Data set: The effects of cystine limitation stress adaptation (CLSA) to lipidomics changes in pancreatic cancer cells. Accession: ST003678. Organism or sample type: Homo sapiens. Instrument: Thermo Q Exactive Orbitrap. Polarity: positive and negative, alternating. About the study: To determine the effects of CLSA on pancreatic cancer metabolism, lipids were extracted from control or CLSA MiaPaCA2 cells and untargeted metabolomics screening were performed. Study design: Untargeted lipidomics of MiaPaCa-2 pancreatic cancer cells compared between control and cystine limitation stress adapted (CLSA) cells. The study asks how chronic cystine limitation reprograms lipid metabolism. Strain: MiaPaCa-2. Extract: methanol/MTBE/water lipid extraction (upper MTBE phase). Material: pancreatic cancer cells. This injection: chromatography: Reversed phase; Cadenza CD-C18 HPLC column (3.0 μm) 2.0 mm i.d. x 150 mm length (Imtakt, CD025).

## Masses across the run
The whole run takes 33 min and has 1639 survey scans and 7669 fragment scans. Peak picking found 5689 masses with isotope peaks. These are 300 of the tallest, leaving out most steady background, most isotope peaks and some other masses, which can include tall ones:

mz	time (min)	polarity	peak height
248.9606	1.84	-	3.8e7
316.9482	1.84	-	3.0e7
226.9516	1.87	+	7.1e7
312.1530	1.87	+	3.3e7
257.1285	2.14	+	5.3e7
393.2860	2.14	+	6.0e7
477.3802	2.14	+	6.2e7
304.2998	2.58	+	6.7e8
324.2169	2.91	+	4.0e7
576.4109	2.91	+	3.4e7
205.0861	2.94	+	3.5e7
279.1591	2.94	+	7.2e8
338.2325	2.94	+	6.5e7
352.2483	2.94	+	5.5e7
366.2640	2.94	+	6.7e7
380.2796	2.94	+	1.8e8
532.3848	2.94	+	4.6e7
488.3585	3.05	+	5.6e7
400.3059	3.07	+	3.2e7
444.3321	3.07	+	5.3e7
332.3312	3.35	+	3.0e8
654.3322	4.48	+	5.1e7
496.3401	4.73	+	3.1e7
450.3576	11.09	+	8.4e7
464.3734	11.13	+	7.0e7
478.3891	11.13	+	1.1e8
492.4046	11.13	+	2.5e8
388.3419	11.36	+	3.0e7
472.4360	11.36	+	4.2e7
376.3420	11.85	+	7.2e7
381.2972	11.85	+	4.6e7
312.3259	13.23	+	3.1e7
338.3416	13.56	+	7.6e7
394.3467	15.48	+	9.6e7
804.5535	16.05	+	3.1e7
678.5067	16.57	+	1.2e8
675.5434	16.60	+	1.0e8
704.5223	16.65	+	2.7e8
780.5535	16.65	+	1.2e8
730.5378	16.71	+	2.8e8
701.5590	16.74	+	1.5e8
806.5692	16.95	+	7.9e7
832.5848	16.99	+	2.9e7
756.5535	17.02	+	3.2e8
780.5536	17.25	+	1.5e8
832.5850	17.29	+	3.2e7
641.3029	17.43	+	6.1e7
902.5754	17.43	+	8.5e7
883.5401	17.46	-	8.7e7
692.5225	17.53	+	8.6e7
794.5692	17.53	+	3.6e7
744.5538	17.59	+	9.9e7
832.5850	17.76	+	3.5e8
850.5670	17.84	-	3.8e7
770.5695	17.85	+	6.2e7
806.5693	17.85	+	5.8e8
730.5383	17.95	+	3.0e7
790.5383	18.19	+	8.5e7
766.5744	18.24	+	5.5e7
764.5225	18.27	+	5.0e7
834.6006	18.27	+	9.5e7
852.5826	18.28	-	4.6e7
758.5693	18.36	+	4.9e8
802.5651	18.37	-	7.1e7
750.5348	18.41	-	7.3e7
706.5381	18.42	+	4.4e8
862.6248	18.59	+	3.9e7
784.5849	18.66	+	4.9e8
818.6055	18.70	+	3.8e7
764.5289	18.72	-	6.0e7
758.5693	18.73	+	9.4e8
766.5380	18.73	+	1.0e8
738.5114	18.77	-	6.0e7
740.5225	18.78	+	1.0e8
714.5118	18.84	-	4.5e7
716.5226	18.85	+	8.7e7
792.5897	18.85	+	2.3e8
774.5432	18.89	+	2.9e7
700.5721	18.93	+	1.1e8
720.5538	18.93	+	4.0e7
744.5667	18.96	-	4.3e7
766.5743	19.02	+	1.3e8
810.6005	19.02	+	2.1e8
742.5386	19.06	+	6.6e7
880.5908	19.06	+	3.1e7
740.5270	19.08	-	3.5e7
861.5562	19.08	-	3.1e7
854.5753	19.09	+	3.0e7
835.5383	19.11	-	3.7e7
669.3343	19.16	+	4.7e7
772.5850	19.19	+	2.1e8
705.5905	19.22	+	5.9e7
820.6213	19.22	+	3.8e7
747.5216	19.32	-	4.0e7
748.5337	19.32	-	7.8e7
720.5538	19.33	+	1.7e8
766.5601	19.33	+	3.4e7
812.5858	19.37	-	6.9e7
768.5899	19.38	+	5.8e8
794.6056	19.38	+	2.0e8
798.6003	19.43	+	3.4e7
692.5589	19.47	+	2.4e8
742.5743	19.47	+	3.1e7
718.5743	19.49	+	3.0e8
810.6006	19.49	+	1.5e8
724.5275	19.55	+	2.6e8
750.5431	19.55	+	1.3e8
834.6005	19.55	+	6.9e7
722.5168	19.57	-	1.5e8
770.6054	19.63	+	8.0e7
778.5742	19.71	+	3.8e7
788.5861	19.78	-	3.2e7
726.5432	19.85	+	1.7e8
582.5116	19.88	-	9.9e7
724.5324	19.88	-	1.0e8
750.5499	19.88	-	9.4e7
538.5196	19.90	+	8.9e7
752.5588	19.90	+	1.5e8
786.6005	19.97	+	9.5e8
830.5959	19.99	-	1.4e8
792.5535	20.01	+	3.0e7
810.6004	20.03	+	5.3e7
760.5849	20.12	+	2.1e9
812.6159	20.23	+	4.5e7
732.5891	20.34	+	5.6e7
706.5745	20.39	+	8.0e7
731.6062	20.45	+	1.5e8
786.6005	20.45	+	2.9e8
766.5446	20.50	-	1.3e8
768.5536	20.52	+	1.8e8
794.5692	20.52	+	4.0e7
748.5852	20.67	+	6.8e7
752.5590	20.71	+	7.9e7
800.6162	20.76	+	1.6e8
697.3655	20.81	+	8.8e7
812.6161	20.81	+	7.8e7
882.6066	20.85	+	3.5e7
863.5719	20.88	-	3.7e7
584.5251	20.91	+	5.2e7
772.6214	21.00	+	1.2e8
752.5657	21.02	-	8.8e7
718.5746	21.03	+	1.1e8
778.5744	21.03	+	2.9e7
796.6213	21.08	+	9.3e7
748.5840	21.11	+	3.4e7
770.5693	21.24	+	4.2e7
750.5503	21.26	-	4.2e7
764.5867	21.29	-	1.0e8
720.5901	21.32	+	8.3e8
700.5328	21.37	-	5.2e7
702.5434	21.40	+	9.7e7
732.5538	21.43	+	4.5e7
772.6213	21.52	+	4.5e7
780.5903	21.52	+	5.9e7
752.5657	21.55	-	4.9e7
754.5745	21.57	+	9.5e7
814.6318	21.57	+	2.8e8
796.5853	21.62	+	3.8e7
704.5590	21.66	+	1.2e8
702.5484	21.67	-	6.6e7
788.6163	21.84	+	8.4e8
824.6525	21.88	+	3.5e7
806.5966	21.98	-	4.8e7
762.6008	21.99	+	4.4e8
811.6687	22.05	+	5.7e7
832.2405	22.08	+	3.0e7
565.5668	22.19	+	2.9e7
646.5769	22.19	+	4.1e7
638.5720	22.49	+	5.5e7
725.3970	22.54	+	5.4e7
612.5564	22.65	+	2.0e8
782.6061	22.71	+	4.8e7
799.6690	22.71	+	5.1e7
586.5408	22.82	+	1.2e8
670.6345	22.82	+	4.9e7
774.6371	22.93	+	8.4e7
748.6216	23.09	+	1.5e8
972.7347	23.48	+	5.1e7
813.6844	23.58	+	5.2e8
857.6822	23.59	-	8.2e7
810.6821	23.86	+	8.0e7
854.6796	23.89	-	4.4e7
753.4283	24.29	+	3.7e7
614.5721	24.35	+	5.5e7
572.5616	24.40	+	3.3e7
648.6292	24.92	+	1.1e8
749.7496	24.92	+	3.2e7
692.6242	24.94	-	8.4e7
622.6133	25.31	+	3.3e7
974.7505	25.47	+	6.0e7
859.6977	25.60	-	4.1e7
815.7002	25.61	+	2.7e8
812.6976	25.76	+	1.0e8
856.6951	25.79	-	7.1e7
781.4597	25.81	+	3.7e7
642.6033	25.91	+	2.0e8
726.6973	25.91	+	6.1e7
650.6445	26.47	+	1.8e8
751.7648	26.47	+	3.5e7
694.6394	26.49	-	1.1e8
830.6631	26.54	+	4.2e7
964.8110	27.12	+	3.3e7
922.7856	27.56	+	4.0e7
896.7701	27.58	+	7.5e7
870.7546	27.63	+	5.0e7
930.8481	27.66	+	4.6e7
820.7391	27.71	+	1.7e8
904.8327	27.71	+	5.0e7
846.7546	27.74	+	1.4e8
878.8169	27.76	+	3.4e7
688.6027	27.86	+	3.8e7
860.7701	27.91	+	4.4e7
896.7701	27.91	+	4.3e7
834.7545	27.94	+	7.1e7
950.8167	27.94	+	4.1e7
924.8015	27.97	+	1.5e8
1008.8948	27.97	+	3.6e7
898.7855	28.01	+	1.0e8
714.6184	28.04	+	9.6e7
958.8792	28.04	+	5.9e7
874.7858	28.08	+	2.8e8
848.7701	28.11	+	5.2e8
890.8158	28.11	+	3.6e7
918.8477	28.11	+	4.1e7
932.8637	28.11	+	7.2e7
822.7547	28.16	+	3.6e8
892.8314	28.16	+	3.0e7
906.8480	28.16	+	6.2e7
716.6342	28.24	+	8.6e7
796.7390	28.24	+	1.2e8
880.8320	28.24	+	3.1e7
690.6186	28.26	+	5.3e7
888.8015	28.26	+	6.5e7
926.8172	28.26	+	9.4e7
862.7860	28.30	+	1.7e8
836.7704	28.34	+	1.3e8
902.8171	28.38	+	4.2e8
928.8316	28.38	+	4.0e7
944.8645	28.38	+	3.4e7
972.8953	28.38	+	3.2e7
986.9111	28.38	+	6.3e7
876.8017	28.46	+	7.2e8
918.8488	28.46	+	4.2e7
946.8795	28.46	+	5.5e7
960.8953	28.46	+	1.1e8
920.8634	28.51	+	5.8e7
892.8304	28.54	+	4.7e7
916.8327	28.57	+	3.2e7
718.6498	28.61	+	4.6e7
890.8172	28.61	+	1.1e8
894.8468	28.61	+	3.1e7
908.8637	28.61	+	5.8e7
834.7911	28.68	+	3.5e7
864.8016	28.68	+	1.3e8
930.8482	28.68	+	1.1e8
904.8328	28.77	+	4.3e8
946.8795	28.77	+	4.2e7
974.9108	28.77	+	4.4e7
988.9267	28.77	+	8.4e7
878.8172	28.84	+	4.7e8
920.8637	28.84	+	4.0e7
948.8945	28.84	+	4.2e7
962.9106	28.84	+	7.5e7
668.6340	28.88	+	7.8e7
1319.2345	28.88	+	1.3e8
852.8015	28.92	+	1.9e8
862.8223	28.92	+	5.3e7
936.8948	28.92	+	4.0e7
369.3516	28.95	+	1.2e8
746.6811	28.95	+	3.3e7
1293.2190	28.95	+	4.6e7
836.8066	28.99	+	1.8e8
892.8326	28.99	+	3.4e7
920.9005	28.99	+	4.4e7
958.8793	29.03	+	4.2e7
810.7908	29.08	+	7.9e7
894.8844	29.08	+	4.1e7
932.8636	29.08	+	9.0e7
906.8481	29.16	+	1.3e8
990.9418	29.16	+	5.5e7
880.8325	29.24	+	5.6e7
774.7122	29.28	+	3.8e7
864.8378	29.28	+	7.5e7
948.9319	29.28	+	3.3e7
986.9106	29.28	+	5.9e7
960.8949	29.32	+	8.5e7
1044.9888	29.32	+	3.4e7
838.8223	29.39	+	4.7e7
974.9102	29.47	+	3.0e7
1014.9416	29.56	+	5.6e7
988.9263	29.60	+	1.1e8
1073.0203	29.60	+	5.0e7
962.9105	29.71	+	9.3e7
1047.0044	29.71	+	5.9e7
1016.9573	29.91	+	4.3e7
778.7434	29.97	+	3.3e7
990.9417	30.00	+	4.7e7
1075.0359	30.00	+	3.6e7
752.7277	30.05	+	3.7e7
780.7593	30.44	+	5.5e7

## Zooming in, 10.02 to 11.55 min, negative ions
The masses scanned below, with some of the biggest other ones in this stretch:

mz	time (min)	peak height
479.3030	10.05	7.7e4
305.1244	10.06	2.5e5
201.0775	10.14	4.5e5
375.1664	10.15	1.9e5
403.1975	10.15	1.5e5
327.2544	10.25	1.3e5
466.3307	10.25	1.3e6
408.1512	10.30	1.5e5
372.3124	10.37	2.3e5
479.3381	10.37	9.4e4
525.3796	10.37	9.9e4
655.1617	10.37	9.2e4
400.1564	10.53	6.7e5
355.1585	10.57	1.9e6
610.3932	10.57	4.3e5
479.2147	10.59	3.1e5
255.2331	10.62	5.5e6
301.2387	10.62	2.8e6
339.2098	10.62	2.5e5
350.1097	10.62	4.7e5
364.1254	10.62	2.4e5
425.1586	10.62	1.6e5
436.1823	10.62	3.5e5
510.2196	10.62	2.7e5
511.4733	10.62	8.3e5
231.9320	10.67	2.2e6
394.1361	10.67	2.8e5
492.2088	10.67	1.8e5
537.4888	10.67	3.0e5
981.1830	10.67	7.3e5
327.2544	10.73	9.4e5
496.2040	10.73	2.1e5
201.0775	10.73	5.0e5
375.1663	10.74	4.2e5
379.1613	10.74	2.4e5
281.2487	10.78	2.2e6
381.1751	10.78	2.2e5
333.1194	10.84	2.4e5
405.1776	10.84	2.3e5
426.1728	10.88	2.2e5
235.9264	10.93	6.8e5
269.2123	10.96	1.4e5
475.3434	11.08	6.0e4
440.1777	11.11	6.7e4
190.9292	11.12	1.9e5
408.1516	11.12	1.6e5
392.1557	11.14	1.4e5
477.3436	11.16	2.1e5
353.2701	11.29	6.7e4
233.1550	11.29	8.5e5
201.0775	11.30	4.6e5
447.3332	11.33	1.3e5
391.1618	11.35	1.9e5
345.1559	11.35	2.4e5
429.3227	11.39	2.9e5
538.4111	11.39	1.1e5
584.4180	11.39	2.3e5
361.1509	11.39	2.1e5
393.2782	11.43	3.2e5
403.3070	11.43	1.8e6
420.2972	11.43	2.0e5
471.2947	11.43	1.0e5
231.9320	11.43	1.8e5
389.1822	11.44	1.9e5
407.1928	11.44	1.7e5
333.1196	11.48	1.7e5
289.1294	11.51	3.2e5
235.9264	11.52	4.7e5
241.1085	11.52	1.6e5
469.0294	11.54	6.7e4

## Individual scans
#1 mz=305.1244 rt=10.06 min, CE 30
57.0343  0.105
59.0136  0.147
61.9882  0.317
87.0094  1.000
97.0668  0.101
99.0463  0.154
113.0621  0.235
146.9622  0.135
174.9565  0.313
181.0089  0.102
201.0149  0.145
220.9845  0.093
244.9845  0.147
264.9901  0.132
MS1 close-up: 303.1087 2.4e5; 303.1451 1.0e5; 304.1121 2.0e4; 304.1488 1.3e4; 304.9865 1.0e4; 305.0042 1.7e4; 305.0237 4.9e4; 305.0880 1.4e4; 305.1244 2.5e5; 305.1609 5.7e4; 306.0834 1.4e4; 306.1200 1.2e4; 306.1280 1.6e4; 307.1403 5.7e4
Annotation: Composition C13H21O8-; not identified further. Another ion of the same compound would help confirm this.

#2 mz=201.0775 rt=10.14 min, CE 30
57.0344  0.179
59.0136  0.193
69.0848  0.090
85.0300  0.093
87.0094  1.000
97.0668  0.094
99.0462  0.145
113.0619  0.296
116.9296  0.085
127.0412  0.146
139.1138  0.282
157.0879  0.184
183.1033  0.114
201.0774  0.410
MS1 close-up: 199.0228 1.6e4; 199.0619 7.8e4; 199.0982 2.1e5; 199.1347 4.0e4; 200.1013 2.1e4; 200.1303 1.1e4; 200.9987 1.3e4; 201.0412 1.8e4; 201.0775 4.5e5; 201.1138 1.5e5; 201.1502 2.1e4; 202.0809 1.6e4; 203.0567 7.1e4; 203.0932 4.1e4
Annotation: Ion formula probably C9H13O5-.
Peak assignments: 57.0344 = C3H5O- | 59.0136 = C2H3O2- | 85.0300 = C4H5O2- | 87.0094 = C3H3O3- | 97.0668 = C6H9O- | 99.0462 = C5H7O2- | 113.0619 = C6H9O2- (C3H4O3 lost) | 127.0412 = C6H7O3- (C3H6O2 lost) | 157.0879 = C8H13O3- (CO2 lost) | 201.0774 = C9H13O5- precursor

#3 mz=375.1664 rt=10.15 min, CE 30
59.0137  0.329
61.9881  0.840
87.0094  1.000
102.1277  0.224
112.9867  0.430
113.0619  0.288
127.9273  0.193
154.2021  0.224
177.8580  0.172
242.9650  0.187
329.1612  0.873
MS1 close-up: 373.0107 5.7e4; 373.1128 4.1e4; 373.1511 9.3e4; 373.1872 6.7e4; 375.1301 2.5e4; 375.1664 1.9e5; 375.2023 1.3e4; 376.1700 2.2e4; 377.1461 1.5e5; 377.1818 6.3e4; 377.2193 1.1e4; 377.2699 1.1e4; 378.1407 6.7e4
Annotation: Ion formula probably C17H27O9-.
Peak assignments: 59.0137 = C2H3O2- | 87.0094 = C3H3O3- | 113.0619 = C6H9O2- | 329.1612 = C16H25O7- (CH2O2 lost)

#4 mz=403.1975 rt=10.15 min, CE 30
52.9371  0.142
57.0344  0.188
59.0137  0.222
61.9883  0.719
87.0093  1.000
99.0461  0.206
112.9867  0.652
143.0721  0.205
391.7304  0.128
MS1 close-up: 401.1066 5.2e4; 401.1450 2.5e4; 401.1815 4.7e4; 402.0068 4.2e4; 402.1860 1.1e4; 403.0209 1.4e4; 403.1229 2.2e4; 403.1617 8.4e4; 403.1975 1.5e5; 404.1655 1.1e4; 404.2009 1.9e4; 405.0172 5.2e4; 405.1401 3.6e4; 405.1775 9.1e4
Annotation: Ion formula probably C19H31O9-. This spectrum alone may not be enough to confirm it.
Peak assignments: 57.0344 = C3H5O- | 59.0137 = C2H3O2- | 87.0093 = C3H3O3- | 99.0461 = C5H7O2- | 143.0721 = C7H11O3-

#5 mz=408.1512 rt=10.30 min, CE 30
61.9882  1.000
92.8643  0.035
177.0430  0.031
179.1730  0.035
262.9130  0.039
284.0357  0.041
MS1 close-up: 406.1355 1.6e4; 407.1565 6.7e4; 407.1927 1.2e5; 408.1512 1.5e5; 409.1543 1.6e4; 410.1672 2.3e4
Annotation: Ranked ion formulas (unconfirmed): C16H26NO11-, score 0.76.

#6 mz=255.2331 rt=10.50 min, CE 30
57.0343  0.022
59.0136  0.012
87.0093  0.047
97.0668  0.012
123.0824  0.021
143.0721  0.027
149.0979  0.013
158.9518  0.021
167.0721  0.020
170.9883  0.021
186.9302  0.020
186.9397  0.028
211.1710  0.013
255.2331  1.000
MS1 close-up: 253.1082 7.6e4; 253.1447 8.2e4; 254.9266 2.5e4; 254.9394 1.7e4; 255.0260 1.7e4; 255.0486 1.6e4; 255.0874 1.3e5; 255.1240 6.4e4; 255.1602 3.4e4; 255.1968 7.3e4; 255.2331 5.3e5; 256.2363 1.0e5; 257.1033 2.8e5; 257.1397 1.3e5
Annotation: Ion formula probably C16H31O2-.

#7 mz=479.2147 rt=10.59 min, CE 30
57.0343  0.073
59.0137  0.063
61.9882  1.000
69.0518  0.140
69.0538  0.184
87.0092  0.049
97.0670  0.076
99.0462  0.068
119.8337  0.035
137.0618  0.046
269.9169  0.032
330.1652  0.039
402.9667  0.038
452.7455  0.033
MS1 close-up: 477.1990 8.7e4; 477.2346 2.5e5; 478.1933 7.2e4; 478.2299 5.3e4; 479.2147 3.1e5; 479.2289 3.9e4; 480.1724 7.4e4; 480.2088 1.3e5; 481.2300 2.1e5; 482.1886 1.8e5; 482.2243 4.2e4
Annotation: Small ions: 59.0137 C2H3O2-, 57.0343 C3H5O-.

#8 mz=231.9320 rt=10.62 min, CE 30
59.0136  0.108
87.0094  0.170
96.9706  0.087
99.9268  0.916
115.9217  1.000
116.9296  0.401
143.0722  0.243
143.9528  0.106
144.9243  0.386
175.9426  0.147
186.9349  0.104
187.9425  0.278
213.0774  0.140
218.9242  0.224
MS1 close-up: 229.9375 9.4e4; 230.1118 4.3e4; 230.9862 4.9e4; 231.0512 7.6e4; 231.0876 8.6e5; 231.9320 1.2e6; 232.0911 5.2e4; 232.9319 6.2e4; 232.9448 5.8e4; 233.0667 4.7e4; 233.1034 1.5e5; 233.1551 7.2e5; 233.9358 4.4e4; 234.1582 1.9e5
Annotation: Reads as inorganic or metal-containing ion.

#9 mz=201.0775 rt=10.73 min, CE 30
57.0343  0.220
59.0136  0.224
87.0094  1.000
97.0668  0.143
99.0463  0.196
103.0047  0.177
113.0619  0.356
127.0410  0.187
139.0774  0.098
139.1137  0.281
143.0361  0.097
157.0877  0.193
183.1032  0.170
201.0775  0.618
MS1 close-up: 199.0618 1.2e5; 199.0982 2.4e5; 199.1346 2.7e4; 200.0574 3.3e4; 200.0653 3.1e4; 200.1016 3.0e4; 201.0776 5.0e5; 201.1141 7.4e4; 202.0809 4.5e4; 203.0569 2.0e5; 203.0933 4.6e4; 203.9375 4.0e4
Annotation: Ion formula probably C9H13O5-.
Peak assignments: 57.0343 = C3H5O- | 59.0136 = C2H3O2- | 87.0094 = C3H3O3- | 97.0668 = C6H9O- | 103.0047 = C3H3O4- (C6H10O lost) | 127.0410 = C6H7O3- (C3H6O2 lost) | 139.0774 = C8H11O2- (CH2O3 lost) | 143.0361 = C6H7O4- (C3H6O lost) | 157.0877 = C8H13O3- (CO2 lost) | 201.0775 = C9H13O5- precursor

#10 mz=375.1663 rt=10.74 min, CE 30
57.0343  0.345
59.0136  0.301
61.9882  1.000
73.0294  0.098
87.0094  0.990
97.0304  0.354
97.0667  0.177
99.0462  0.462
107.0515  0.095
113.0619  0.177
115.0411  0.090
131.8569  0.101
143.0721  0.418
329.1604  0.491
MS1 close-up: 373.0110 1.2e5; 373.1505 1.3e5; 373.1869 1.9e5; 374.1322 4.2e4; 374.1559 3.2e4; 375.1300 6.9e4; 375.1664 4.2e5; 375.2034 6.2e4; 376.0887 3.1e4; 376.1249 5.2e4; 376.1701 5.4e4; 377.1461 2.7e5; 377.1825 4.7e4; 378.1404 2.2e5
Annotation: Ion formula probably C17H27O9-. A better scan would help confirm this.
Peak assignments: 57.0343 = C3H5O- | 59.0136 = C2H3O2- | 73.0294 = C3H5O2- | 87.0094 = C3H3O3- | 97.0304 = C5H5O2- | 97.0667 = C6H9O- | 99.0462 = C5H7O2- | 113.0619 = C6H9O2- | 115.0411 = C5H7O3- | 143.0721 = C7H11O3- | 329.1604 = C16H25O7- (CH2O2 lost)

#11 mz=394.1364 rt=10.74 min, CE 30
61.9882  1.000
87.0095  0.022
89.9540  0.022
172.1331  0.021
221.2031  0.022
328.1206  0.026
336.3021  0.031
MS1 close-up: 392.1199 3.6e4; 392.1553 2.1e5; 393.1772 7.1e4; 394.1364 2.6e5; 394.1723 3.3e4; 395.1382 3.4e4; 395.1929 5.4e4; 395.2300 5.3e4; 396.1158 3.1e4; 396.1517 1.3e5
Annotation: Not annotated.

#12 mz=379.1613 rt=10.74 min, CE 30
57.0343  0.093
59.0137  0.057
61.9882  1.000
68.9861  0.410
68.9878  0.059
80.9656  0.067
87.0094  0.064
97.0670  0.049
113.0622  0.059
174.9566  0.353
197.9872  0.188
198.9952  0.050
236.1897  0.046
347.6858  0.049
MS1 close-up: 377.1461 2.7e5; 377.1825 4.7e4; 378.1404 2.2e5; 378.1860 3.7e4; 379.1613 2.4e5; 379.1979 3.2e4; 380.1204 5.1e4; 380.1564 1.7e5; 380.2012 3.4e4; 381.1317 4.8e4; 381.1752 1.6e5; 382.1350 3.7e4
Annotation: Small ions: 87.0094 C3H3O3-, 59.0137 C2H3O2-, 57.0343 C3H5O-.

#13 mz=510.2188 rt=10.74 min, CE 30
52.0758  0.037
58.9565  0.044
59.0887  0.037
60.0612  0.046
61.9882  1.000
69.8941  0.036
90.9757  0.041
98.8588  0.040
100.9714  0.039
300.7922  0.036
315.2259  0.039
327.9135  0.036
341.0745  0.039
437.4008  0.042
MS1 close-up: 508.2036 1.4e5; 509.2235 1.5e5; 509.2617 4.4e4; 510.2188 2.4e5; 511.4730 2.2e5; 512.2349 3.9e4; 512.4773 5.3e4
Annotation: Ranked ion formulas (unconfirmed): C21H36NO13-, score 0.34.

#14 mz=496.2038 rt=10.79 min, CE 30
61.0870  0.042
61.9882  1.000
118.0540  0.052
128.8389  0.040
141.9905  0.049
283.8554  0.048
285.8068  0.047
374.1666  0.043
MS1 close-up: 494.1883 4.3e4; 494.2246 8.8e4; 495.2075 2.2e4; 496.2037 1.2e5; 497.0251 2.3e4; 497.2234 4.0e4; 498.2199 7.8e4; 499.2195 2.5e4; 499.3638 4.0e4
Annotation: Ranked ion formulas (unconfirmed): C20H34NO13-, score 0.63.

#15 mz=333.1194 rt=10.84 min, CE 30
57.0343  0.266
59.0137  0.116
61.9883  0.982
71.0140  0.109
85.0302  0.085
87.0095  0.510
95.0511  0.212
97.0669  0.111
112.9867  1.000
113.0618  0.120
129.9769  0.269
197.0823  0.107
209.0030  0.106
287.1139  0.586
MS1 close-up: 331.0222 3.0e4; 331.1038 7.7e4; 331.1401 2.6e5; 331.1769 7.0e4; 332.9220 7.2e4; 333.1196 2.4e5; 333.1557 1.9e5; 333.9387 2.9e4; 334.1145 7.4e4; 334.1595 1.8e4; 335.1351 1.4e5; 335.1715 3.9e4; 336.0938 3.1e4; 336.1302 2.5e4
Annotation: Ion formula probably C14H21O9-. Another ion of the same compound would help confirm this. The spectrum may be mixed.

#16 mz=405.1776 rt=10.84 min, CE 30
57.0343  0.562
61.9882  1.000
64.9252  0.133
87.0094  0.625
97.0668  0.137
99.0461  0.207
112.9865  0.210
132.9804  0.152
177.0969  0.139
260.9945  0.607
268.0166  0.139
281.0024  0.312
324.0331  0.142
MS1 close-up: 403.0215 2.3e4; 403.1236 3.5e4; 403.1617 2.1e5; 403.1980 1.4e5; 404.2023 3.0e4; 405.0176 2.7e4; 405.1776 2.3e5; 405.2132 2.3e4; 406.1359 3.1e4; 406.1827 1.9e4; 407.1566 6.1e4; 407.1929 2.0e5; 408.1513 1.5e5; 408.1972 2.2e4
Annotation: Small ions: 87.0094 C3H3O3-, 57.0343 C3H5O-.

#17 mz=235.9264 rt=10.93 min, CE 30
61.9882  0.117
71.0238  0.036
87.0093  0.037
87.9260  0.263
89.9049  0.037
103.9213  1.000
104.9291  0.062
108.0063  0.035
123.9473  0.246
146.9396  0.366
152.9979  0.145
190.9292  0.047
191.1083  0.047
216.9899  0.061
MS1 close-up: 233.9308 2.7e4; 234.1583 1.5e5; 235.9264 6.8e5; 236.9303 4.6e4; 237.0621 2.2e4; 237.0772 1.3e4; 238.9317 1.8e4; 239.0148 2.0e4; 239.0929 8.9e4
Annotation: Reads as inorganic or metal-containing ion.

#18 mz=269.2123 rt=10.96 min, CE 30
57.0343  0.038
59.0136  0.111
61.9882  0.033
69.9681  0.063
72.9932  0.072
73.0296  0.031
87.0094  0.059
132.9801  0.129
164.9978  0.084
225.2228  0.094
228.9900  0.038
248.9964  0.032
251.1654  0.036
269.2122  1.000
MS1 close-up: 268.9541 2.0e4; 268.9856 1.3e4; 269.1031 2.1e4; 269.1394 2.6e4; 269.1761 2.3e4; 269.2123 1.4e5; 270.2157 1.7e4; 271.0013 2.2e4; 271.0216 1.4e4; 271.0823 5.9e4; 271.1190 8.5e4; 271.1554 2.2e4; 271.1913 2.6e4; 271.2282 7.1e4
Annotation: Ion formula probably C16H29O3-.

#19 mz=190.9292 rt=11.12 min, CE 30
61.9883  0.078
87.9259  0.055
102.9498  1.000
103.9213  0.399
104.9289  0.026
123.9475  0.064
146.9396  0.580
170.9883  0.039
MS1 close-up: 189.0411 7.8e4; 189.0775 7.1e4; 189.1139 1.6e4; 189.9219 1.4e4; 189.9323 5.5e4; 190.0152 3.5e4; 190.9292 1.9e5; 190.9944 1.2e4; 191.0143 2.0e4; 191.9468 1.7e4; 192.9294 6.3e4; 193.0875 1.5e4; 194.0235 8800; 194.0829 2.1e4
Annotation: Reads as inorganic or metal-containing ion.

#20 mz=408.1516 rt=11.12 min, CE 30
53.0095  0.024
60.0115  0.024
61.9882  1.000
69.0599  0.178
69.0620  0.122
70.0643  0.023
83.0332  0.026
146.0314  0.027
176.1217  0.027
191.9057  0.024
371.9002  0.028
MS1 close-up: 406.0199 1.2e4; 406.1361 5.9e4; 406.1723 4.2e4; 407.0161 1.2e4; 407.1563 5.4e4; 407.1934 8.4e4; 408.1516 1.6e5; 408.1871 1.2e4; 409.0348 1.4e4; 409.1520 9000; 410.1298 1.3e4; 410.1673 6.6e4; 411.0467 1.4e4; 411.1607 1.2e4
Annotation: Ranked ion formulas (unconfirmed): C16H26NO11-, score 0.46.

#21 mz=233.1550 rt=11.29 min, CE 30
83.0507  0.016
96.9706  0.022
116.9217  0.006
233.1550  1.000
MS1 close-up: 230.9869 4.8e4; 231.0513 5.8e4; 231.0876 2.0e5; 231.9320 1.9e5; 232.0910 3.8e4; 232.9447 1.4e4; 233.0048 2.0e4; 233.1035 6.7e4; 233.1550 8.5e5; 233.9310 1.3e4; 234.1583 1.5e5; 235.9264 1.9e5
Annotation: Ion formula probably C15H21O2-.

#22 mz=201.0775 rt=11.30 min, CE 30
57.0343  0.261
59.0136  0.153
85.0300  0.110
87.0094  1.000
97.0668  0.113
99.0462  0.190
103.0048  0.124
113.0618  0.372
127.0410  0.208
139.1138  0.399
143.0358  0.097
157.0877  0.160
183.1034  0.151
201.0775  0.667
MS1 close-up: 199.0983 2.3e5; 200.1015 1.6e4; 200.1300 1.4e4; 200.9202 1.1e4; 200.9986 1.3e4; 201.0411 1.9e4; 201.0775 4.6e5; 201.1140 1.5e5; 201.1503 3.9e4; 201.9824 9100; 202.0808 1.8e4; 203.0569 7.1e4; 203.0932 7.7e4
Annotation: Ion formula probably C9H13O5-.
Peak assignments: 57.0343 = C3H5O- | 59.0136 = C2H3O2- | 85.0300 = C4H5O2- | 87.0094 = C3H3O3- | 97.0668 = C6H9O- | 99.0462 = C5H7O2- | 113.0618 = C6H9O2- (C3H4O3 lost) | 127.0410 = C6H7O3- (C3H6O2 lost) | 143.0358 = C6H7O4- (C3H6O lost) | 157.0877 = C8H13O3- (CO2 lost) | 201.0775 = C9H13O5- precursor

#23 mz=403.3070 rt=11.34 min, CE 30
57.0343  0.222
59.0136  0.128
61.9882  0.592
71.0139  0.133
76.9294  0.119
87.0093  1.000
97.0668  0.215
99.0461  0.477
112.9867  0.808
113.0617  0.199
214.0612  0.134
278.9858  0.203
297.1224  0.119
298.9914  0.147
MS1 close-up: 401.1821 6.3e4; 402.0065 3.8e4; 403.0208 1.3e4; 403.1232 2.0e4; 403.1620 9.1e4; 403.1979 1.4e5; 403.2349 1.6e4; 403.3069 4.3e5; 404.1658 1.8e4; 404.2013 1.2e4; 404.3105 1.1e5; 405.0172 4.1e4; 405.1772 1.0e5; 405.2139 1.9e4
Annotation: Ion formula probably C22H43O6-.

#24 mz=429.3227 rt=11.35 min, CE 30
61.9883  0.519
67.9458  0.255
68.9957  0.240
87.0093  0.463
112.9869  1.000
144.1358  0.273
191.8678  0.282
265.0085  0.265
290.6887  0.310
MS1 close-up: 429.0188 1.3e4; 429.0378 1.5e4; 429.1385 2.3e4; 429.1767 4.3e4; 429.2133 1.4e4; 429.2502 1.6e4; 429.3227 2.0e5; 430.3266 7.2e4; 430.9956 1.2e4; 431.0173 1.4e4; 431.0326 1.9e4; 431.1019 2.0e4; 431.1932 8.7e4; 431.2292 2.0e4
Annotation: Ion formula probably C24H45O6-. Much of the strong signal is not assigned to this ion.

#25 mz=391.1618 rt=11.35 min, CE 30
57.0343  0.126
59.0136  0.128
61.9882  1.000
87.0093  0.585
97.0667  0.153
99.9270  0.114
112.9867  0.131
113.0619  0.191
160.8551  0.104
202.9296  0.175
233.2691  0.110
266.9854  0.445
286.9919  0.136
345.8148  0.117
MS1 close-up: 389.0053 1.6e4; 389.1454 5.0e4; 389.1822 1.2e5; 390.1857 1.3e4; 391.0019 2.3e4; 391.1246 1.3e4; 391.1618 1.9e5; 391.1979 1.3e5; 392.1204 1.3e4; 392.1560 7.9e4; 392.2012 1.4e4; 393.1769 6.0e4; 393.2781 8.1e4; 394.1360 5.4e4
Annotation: Small ions: 97.0667 C6H9O-, 87.0093 C3H3O3-, 59.0136 C2H3O2-, 57.0343 C3H5O-.

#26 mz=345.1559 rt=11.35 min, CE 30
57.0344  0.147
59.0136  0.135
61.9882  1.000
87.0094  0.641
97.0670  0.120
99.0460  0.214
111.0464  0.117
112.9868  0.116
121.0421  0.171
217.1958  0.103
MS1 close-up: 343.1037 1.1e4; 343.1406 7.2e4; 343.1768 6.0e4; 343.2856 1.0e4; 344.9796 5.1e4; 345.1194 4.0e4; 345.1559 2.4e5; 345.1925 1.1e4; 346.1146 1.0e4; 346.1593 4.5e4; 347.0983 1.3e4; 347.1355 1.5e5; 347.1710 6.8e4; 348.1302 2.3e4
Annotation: Ion formula probably C16H25O8-. This spectrum alone may not be enough to confirm it.

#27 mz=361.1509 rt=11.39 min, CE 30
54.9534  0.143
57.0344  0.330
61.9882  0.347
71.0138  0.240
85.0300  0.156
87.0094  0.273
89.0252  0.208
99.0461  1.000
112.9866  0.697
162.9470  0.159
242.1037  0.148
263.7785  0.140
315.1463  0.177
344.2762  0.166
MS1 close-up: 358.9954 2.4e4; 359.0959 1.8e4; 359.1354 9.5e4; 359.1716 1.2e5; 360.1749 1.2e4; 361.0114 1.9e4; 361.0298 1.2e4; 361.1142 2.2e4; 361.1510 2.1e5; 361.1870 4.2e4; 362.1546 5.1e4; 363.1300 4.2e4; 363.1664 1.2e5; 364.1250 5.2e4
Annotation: Mass differences fit CH2O2 to 315.1463. Small ions: 89.0252 C3H5O3-, 87.0094 C3H3O3-, 85.0300 C4H5O2-, 71.0138 C3H3O2-, 57.0344 C3H5O-. Possible markers: 89.0252 (lactate).

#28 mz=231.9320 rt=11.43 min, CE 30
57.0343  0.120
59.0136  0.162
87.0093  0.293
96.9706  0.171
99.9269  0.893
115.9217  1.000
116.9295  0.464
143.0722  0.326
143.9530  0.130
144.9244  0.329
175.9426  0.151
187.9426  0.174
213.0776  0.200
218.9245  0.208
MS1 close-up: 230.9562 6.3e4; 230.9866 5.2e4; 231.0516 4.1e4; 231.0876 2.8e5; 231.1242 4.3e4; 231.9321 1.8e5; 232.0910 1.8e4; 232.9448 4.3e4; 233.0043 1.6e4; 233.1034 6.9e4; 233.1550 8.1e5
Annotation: Reads as inorganic or metal-containing ion.

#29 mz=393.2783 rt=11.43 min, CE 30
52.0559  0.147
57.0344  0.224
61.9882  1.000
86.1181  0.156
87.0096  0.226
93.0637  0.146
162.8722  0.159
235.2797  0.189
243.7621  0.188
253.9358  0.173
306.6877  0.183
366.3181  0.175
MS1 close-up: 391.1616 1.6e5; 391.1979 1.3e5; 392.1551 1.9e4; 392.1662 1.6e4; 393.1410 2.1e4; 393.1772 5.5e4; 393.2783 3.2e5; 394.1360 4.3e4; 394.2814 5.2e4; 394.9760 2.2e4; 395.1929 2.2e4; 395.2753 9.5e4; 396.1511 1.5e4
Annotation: Elutes with scan 23, and together they fit one molecule, C21H42O4, as [M+HCOO]- there and [M+Cl]- here. From this scan alone: Small ions: 87.0096 C3H3O3-, 57.0344 C3H5O-.

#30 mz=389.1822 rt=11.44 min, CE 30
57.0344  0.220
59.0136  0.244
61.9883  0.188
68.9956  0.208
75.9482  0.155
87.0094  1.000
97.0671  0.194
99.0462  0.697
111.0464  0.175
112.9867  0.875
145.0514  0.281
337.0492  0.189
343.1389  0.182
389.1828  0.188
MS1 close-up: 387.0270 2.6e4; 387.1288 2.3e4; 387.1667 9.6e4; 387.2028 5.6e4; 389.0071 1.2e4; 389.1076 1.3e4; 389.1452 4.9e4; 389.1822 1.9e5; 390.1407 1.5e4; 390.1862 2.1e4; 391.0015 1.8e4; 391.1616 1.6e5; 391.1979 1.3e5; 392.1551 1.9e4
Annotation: Small ions: 87.0094 C3H3O3-, 59.0136 C2H3O2-, 57.0344 C3H5O-.

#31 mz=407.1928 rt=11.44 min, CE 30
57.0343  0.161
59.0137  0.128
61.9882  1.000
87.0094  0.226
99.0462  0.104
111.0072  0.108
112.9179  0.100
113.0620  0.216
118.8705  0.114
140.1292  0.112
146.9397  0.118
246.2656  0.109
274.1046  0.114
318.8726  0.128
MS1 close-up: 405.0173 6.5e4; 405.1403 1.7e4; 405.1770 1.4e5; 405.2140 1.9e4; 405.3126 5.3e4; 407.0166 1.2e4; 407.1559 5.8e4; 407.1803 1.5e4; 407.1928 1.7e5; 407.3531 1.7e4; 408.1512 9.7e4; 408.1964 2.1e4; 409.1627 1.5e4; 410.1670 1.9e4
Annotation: Small ions: 87.0094 C3H3O3-, 59.0137 C2H3O2-, 57.0343 C3H5O-.

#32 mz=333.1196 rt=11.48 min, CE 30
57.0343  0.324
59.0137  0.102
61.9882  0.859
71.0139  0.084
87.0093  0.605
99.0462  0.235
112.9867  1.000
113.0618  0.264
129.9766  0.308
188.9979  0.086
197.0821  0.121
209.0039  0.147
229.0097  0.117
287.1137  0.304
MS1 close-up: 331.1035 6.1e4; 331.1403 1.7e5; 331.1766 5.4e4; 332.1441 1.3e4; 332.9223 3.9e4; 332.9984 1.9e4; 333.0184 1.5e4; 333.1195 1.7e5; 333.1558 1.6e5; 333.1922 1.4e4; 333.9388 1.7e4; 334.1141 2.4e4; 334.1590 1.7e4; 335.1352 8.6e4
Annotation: Ion formula probably C14H21O9-. Another ion of the same compound would help confirm this. The spectrum may be mixed.

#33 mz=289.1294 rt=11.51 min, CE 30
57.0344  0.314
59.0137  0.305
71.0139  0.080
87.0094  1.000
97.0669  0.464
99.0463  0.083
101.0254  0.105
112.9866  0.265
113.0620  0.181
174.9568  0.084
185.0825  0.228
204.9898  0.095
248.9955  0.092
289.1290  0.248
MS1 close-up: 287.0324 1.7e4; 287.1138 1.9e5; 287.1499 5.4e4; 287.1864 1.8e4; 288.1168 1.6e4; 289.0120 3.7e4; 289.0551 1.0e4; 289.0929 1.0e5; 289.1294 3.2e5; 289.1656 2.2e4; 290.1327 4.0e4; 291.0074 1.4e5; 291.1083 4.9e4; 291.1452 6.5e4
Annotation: Ion formula probably C13H21O7-.
Peak assignments: 57.0344 = C3H5O- | 59.0137 = C2H3O2- | 71.0139 = C3H3O2- | 87.0094 = C3H3O3- | 97.0669 = C6H9O- | 101.0254 = C4H5O3- | 185.0825 = C9H13O4- | 289.1290 = C13H21O7- precursor

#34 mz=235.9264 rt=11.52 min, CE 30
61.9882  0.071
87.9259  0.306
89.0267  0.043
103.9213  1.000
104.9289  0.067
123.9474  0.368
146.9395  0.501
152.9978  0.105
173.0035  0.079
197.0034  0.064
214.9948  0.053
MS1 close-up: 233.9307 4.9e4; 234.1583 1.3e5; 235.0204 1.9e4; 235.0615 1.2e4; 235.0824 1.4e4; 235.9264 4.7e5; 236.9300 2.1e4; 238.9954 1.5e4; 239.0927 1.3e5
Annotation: Reads as inorganic or metal-containing ion.

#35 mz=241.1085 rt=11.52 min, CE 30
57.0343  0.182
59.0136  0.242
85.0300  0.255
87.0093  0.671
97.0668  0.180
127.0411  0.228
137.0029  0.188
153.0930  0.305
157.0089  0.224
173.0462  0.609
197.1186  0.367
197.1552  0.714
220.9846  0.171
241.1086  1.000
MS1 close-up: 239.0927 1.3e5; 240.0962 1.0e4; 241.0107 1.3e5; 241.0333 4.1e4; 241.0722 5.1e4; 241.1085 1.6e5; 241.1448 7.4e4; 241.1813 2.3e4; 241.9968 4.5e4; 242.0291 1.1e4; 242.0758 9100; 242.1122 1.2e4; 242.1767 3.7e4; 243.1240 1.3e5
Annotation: Ion formula probably C12H17O5-. Another ion of the same compound would help confirm this. The spectrum may be mixed.
Peak assignments: 57.0343 = C3H5O- | 59.0136 = C2H3O2- | 85.0300 = C4H5O2- | 87.0093 = C3H3O3- | 97.0668 = C6H9O- | 127.0411 = C6H7O3- | 153.0930 = C9H13O2- (C3H4O3 lost) | 173.0462 = C7H9O5- (C5H8 lost) | 197.1186 = C11H17O3- (CO2 lost) | 241.1086 = C12H17O5- precursor

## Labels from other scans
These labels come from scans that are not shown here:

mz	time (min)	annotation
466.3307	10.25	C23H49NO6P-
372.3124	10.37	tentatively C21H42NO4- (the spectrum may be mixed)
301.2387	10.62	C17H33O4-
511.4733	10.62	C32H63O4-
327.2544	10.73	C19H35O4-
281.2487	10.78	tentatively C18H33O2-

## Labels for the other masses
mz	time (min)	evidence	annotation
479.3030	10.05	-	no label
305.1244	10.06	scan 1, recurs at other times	probably C13H21O8- (perhaps background, or a peak's tail)
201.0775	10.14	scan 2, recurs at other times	tentatively C9H13O5- (perhaps background, or a peak's tail)
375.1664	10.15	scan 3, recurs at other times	tentatively C17H27O9- (perhaps background, or a peak's tail)
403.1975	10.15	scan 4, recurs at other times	tentatively C19H31O9- (perhaps background, or a peak's tail)
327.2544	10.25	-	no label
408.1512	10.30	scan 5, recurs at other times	no label (perhaps background, or a peak's tail)
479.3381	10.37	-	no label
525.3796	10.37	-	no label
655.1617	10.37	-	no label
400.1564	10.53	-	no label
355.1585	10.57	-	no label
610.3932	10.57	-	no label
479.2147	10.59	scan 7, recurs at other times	no label (perhaps background, or a peak's tail)
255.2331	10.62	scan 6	tentatively C16H31O2-
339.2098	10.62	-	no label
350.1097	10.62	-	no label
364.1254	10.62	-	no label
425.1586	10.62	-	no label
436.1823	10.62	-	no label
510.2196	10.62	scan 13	no label
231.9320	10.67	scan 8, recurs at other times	probably an inorganic or metal-containing ion (perhaps background, or a peak's tail)
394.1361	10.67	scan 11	no label
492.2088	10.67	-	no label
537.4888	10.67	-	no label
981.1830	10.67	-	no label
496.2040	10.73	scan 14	no label
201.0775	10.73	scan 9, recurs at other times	tentatively C9H13O5- (perhaps background, or a peak's tail)
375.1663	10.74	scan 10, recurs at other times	tentatively C17H27O9- (perhaps background, or a peak's tail)
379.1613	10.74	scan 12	no label
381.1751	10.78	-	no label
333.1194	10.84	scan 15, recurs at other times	tentatively C14H21O9- (the spectrum may be mixed) (perhaps background, or a peak's tail)
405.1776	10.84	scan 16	no label
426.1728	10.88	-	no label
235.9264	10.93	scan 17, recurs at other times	probably an inorganic or metal-containing ion (perhaps background, or a peak's tail)
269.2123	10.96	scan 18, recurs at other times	tentatively C16H29O3- (perhaps background, or a peak's tail)
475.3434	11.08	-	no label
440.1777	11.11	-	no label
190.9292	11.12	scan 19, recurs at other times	probably an inorganic or metal-containing ion (perhaps background, or a peak's tail)
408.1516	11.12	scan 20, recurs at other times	no label (perhaps background, or a peak's tail)
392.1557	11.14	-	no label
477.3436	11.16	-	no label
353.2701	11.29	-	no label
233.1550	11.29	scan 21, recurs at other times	tentatively C15H21O2- (perhaps background, or a peak's tail)
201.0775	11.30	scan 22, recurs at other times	tentatively C9H13O5- (perhaps background, or a peak's tail)
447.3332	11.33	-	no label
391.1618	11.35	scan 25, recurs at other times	no label (perhaps background, or a peak's tail)
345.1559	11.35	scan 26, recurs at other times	tentatively C16H25O8- (perhaps background, or a peak's tail)
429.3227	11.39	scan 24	tentatively C24H45O6- (the spectrum may be mixed)
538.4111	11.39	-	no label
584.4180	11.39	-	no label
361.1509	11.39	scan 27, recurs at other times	no label (perhaps background, or a peak's tail)
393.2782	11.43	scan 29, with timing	probably [M+Cl]- of the molecule that gives 403.3070 (tentatively C21H42O4)
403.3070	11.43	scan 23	tentatively C22H43O6-, which with 393.2782, 420.2972 and 471.2947 fits [M+HCOO]- of C21H42O4
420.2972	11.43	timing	probably [M+NO3]- of the molecule that gives 403.3070 (tentatively C21H42O4)
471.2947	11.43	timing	probably [M+HCOO+HCOONa]- of the molecule that gives 403.3070 (tentatively C21H42O4)
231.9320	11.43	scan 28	probably an inorganic or metal-containing ion
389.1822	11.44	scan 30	no label
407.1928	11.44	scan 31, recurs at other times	no label (perhaps background, or a peak's tail)
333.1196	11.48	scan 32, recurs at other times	tentatively C14H21O9- (the spectrum may be mixed) (perhaps background, or a peak's tail)
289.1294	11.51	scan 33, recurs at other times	tentatively C13H21O7- (perhaps background, or a peak's tail)
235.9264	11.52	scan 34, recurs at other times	probably an inorganic or metal-containing ion (perhaps background, or a peak's tail)
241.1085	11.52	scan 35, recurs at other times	tentatively C12H17O5- (the spectrum may be mixed) (perhaps background, or a peak's tail)
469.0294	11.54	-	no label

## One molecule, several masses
- At 11.43 min, 4 masses probably come from one molecule, C21H42O4: 403.3070 [M+HCOO]-, 393.2782 [M+Cl]-, 420.2972 [M+NO3]- and 471.2947 [M+HCOO+HCOONa]-.